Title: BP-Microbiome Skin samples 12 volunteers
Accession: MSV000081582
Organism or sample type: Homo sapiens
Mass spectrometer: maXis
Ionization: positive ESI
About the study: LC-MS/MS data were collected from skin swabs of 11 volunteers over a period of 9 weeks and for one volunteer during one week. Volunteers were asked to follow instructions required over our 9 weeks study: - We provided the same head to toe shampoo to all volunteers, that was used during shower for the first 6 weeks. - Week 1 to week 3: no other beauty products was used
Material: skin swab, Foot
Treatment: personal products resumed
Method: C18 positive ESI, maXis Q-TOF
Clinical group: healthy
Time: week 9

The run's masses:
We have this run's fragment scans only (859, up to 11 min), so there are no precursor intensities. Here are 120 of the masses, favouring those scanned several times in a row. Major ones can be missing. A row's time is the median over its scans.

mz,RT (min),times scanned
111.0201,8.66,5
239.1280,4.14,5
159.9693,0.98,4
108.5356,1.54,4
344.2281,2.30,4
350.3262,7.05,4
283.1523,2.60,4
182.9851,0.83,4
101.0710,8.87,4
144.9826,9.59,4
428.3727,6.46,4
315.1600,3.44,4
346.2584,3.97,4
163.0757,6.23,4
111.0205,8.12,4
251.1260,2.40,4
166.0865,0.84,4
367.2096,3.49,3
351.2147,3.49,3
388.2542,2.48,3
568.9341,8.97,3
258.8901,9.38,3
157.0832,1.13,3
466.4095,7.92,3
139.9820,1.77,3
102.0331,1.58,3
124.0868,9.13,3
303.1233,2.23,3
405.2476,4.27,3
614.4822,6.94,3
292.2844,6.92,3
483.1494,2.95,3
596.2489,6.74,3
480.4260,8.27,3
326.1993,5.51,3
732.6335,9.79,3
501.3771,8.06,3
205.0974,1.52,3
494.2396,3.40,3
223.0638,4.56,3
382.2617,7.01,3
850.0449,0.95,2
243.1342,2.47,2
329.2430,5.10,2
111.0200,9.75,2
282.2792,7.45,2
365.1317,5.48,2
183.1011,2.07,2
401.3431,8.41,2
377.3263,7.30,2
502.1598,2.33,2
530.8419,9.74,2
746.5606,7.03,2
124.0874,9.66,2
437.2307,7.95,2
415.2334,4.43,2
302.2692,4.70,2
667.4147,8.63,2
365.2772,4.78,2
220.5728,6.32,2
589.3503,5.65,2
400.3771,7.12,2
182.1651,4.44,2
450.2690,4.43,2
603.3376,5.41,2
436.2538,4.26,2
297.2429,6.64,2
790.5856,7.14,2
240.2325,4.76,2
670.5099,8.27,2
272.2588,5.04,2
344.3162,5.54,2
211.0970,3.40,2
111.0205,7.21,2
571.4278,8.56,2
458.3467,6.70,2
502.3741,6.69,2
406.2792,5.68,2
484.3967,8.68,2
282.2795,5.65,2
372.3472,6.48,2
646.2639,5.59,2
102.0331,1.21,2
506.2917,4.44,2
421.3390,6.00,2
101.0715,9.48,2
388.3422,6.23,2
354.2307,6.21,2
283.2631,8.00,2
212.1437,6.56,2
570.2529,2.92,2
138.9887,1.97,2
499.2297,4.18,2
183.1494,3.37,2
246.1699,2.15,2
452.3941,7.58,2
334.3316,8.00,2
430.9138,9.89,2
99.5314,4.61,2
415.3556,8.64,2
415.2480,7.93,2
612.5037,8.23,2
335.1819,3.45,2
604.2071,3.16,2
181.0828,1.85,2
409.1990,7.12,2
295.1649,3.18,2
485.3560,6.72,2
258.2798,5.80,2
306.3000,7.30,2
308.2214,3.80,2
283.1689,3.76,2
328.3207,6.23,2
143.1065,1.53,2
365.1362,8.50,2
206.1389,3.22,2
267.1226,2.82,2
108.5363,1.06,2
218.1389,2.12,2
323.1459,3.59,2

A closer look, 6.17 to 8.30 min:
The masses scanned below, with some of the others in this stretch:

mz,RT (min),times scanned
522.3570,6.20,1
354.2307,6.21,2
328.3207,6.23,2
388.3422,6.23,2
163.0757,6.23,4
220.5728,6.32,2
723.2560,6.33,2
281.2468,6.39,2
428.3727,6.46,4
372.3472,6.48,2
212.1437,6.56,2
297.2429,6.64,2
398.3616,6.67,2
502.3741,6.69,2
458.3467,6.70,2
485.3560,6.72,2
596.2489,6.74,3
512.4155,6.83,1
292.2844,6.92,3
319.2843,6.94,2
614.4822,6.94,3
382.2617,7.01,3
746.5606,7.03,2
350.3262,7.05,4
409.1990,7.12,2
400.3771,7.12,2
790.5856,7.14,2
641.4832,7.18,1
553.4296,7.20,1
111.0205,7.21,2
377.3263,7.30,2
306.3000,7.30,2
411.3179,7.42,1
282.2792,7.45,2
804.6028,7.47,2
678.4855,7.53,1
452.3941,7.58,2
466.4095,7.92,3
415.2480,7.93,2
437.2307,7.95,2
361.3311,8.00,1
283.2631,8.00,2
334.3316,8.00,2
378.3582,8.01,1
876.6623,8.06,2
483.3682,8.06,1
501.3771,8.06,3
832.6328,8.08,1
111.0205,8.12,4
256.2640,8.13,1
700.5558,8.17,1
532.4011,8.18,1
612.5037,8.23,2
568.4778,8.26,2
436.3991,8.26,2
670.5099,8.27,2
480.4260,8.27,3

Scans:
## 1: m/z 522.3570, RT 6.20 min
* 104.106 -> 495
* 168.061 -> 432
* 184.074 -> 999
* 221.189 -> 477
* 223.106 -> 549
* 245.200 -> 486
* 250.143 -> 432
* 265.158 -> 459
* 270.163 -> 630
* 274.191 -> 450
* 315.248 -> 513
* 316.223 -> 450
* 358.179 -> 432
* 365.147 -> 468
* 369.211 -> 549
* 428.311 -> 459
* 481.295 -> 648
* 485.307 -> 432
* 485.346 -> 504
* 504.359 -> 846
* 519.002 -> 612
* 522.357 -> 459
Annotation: LPC 18:1, C26H52NO7P, [M+H]+; lysophosphatidylcholine by its class-specific fragments.
Fragment ions:
104.106 C5H14NO+
221.189 C15H25O+
250.143 C14H20NO3+
428.311 C20H47NO6P+ loss of C6H6O
522.357 C26H53NO7P+ precursor

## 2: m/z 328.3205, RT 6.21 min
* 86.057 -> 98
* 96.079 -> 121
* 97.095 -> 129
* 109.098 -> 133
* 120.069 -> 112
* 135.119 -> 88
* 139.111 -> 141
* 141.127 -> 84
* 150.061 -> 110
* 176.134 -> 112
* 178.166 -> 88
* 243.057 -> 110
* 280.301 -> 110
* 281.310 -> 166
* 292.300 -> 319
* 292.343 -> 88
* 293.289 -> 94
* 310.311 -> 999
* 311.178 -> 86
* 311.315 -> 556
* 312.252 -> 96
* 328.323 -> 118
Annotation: Composition C20H42NO2+; not identified further.
Fragment ions:
96.079 C6H10N+
139.111 C9H15O+
141.127 C9H17O+ loss of C11H25NO
280.301 C19H38N+ loss of CH4O2
292.300 C20H38N+ loss of 2 H2O
310.311 C20H40NO+ loss of H2O
328.323 C20H42NO2+ precursor

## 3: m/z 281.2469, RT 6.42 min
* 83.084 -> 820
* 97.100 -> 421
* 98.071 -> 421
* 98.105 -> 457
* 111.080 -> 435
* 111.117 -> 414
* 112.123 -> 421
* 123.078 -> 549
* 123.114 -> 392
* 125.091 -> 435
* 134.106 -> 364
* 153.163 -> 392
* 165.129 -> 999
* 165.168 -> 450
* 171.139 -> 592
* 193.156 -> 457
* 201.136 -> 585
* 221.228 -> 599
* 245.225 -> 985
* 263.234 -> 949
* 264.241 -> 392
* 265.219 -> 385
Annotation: Composition C18H33O2+; not identified further.
Fragment ions:
83.084 C6H11+ loss of C12H22O2
97.100 C7H13+ loss of C11H20O2
111.080 C7H11O+ loss of C11H22O
111.117 C8H15+ loss of C10H18O2
153.163 C11H21+ loss of C7H12O2
165.129 C11H17O+ loss of C7H16O
171.139 C10H19O2+ loss of C8H14
221.228 C16H29+ loss of C2H4O2
245.225 C18H29+ loss of 2 H2O
263.234 C18H31O+ loss of H2O

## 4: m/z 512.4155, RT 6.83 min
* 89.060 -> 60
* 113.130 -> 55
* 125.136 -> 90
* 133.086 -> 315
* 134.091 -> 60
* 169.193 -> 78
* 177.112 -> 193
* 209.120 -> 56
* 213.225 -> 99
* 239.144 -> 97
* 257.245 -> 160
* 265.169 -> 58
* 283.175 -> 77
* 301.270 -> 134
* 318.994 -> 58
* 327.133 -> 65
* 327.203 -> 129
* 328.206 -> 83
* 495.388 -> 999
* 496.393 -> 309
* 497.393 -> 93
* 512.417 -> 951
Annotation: Ion C26H58NO8+, likely [M+NH4]+ of C26H54O8; structure open. Likely class: Organooxygen compounds.
Structure candidates for C26H54O8 [M+NH4]+, most likely first:
42% Dodecylheptaglycol, CCCCCCCCCCCCOCCOCCOCCOCCOCCOCCOCCO
58% none of these
Fragment ions:
89.060 C4H9O2+
133.086 C6H13O3+
169.193 C12H25+
177.112 C8H17O4+
257.245 C16H33O2+
283.175 C12H27O7+
327.203 C14H31O8+ loss of C12H27N
495.388 C26H55O8+ loss of NH3
512.417 C26H58NO8+ precursor

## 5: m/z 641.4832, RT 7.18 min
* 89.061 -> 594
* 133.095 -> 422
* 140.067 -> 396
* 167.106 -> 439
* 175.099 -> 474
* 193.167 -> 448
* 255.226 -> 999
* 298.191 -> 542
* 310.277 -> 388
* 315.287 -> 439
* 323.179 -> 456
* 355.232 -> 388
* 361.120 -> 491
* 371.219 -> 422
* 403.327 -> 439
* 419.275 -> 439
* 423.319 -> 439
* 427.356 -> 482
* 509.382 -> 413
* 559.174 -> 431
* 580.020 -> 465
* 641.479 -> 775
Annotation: Tentative composition C33H69O11+. A better scan would help confirm this. Much of the strong signal is not assigned to this ion.

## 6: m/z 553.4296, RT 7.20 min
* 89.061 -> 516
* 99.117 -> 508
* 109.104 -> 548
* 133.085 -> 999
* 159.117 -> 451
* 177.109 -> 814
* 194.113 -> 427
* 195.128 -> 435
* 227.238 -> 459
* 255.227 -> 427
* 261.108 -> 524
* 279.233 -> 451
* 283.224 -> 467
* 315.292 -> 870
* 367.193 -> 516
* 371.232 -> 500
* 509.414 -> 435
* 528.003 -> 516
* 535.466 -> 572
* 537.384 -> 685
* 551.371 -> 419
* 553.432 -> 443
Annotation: Tentative composition C29H61O9+. A better scan would help confirm this. Much of the strong signal is not assigned to this ion.

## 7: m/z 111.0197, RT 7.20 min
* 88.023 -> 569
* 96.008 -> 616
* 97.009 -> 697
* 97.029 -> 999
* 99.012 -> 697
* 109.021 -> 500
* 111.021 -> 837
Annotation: Tentative composition C2H8O3P+. A better scan would help confirm this. Much of the strong signal is not assigned to this ion.

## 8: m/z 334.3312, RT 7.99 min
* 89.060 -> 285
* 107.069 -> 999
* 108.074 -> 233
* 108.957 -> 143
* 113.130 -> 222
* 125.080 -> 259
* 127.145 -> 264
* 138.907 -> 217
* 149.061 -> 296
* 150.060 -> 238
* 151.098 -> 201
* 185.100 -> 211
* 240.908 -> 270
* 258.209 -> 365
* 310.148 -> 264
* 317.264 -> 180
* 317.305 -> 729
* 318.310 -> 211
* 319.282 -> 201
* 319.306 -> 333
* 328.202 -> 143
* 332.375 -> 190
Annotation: Tentative composition C19H44NO3+. A better scan would help confirm this. Much of the strong signal is not assigned to this ion.

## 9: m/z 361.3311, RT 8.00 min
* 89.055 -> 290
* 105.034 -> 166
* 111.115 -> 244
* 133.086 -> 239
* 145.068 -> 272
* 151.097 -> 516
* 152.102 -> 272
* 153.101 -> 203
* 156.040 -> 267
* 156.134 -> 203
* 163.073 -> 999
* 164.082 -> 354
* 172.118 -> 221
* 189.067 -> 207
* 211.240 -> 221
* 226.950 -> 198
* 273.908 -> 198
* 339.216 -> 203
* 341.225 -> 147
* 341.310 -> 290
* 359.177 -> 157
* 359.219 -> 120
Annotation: Tentative composition C21H45O4+. A better scan would help confirm this. Much of the strong signal is not assigned to this ion.

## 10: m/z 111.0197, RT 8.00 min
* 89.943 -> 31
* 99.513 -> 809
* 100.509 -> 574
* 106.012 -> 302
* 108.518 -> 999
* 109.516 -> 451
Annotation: Tentative composition C2H8O3P+. A better scan would help confirm this. Much of the strong signal is not assigned to this ion.

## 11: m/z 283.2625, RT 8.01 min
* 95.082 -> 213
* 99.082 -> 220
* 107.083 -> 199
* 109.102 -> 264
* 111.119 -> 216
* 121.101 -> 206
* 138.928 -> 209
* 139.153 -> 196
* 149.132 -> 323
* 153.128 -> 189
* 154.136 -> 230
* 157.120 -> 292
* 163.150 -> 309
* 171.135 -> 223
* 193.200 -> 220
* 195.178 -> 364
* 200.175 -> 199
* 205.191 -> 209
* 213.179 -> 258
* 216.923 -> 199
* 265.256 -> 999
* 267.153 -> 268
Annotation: Composition C18H35O2+; not identified further. Much of the strong signal is not assigned to this ion.

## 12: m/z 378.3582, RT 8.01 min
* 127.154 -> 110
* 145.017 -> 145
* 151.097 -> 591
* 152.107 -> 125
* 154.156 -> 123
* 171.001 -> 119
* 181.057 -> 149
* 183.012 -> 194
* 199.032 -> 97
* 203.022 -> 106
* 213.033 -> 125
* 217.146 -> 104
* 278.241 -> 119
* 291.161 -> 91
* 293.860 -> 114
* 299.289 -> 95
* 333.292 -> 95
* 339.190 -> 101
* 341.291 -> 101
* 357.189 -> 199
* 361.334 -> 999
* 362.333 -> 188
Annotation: Tentative composition C21H48NO4+. A better scan would help confirm this. Much of the strong signal is not assigned to this ion.

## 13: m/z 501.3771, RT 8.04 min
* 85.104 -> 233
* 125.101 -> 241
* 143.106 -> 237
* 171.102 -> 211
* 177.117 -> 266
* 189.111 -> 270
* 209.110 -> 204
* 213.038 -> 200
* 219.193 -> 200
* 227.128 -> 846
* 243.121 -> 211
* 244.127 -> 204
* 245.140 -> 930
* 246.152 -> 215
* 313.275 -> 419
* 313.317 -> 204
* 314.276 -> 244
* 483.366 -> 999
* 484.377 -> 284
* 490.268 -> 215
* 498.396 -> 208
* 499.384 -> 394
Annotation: Composition C28H53O7+; not identified further. Another ion of the same compound would help confirm this.

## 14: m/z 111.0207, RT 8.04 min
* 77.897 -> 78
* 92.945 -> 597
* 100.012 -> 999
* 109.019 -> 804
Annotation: Tentative composition C2H8O3P+. Much of the strong signal is not assigned to this ion.

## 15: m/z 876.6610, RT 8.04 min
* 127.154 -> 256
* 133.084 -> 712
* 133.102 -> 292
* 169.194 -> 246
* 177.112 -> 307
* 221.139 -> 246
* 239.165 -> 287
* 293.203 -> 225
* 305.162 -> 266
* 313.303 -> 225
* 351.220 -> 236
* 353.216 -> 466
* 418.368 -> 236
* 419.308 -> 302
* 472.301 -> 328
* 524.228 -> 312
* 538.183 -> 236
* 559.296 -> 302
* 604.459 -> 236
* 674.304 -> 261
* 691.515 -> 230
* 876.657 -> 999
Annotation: Small ions: 169.194 C12H25+, 133.102 C10H13+. No confident formula. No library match.

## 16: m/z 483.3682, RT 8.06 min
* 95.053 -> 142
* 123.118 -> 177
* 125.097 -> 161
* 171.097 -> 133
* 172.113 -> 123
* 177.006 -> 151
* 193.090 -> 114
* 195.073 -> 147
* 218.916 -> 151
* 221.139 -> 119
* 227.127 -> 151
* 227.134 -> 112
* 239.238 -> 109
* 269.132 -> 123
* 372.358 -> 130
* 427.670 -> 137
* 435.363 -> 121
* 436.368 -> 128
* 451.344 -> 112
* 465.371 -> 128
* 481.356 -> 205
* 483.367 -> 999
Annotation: Tentative composition C28H51O6+. May be an in-source fragment.

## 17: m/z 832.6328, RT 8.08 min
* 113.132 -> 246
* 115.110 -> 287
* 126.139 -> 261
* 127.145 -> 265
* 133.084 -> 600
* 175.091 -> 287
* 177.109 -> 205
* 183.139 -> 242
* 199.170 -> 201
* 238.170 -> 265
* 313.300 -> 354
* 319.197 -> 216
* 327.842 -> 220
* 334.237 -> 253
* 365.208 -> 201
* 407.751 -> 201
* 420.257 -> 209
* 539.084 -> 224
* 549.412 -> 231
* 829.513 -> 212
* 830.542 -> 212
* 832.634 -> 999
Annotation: Tentative composition C42H90NO14+. This spectrum alone may not be enough to confirm it.

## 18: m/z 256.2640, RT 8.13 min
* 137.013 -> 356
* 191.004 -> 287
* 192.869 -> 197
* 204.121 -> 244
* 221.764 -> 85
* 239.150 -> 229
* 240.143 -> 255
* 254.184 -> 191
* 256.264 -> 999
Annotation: Tentative composition C16H34NO+. A better scan would help confirm this. Much of the strong signal is not assigned to this ion.

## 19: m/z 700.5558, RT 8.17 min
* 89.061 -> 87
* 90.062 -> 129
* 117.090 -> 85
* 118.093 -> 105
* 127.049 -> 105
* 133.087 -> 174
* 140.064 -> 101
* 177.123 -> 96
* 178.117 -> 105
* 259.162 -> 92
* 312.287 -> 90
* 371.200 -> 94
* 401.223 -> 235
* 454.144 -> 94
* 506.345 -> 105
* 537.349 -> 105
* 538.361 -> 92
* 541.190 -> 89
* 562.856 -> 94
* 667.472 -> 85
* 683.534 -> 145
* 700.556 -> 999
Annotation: Tentative composition C36H78NO11+. A better scan would help confirm this.

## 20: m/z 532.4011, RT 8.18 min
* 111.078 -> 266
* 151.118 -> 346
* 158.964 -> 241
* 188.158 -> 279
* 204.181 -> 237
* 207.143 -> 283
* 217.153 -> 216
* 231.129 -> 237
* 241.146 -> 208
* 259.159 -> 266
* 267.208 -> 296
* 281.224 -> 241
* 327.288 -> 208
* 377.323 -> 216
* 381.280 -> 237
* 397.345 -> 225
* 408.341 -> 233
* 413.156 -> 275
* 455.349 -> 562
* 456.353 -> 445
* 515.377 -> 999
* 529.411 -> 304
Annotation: Tentative composition C32H54NO5+. A better scan would help confirm this. Much of the strong signal is not assigned to this ion.

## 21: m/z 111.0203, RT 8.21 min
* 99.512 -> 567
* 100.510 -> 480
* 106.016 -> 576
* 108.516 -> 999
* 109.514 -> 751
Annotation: Tentative composition C2H8O3P+. A better scan would help confirm this. Much of the strong signal is not assigned to this ion.

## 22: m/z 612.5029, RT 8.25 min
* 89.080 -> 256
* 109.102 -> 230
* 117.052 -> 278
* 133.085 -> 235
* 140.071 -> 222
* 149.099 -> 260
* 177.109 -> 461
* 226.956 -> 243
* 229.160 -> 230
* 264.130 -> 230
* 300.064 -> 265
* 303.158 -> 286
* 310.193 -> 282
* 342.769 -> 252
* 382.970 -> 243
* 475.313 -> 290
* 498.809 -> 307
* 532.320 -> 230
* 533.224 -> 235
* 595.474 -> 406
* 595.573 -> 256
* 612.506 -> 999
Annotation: Tentative composition C32H70NO9+. A better scan would help confirm this.

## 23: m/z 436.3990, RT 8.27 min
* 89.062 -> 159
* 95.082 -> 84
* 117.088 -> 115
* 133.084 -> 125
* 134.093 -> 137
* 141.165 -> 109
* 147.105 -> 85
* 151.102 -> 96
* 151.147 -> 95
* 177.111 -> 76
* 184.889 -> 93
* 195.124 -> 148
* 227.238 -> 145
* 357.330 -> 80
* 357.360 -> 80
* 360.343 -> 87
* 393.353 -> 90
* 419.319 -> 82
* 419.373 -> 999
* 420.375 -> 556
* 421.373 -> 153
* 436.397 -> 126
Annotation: Tentative composition C24H54NO5+. A better scan would help confirm this.
Structure candidates for C24H50O5 [M+NH4]+, most likely first:
27% 2-[2-[2-(2-hexadecoxyethoxy)ethoxy]ethoxy]ethanol, CCCCCCCCCCCCCCCCOCCOCCOCCOCCO
73% none of these
Fragment ions:
151.147 C11H19+
195.124 C8H19O5+
227.238 C15H31O+
419.373 C24H51O5+ loss of NH3
436.397 C24H54NO5+ precursor

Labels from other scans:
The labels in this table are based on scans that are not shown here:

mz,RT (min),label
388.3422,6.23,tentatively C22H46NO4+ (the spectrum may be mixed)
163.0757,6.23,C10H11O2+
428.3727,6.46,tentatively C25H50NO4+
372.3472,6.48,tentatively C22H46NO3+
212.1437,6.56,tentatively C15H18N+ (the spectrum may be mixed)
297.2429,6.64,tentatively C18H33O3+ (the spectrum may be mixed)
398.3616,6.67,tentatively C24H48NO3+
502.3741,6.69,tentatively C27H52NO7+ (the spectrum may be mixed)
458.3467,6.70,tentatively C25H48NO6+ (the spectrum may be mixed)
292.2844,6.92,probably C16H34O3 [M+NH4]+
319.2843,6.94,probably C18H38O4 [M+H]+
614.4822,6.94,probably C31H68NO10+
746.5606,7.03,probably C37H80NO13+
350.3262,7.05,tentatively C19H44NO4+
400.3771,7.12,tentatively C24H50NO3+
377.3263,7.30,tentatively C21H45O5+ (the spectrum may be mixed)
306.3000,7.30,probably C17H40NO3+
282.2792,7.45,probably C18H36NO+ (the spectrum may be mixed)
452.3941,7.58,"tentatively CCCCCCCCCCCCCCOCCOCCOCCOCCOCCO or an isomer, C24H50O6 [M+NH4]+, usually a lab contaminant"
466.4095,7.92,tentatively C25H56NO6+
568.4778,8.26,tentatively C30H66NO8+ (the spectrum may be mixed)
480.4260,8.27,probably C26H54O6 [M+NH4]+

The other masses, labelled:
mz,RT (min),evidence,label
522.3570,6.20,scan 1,"LPC 18:1, C26H52NO7P [M+H]+"
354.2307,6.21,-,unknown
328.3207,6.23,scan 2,C20H42NO2+
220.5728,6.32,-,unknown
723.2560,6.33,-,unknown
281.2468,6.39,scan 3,C18H33O2+
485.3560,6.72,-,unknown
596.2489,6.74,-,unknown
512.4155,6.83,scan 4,probably C26H54O8 [M+NH4]+
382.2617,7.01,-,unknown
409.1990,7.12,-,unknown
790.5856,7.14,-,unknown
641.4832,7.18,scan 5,tentatively C33H69O11+ (the spectrum may be mixed)
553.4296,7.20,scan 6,tentatively C29H61O9+ (the spectrum may be mixed)
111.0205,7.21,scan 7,tentatively C2H8O3P+ (the spectrum may be mixed)
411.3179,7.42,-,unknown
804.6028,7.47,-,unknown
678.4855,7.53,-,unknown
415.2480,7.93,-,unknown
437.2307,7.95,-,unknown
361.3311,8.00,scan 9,tentatively C21H45O4+ (the spectrum may be mixed)
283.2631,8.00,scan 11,probably C18H35O2+ (the spectrum may be mixed)
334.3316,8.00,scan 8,tentatively C19H44NO3+ (the spectrum may be mixed)
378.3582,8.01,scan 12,tentatively C21H48NO4+ (the spectrum may be mixed)
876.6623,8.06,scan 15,unknown
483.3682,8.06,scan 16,tentatively C28H51O6+
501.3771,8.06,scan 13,probably C28H53O7+
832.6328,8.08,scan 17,tentatively C42H90NO14+
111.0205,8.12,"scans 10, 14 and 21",tentatively C2H8O3P+ (the spectrum may be mixed)
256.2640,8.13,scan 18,tentatively C16H34NO+ (the spectrum may be mixed)
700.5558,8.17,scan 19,tentatively C36H78NO11+
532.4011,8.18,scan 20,tentatively C32H54NO5+ (the spectrum may be mixed)
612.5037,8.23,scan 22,tentatively C32H70NO9+
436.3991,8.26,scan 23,tentatively C24H54NO5+
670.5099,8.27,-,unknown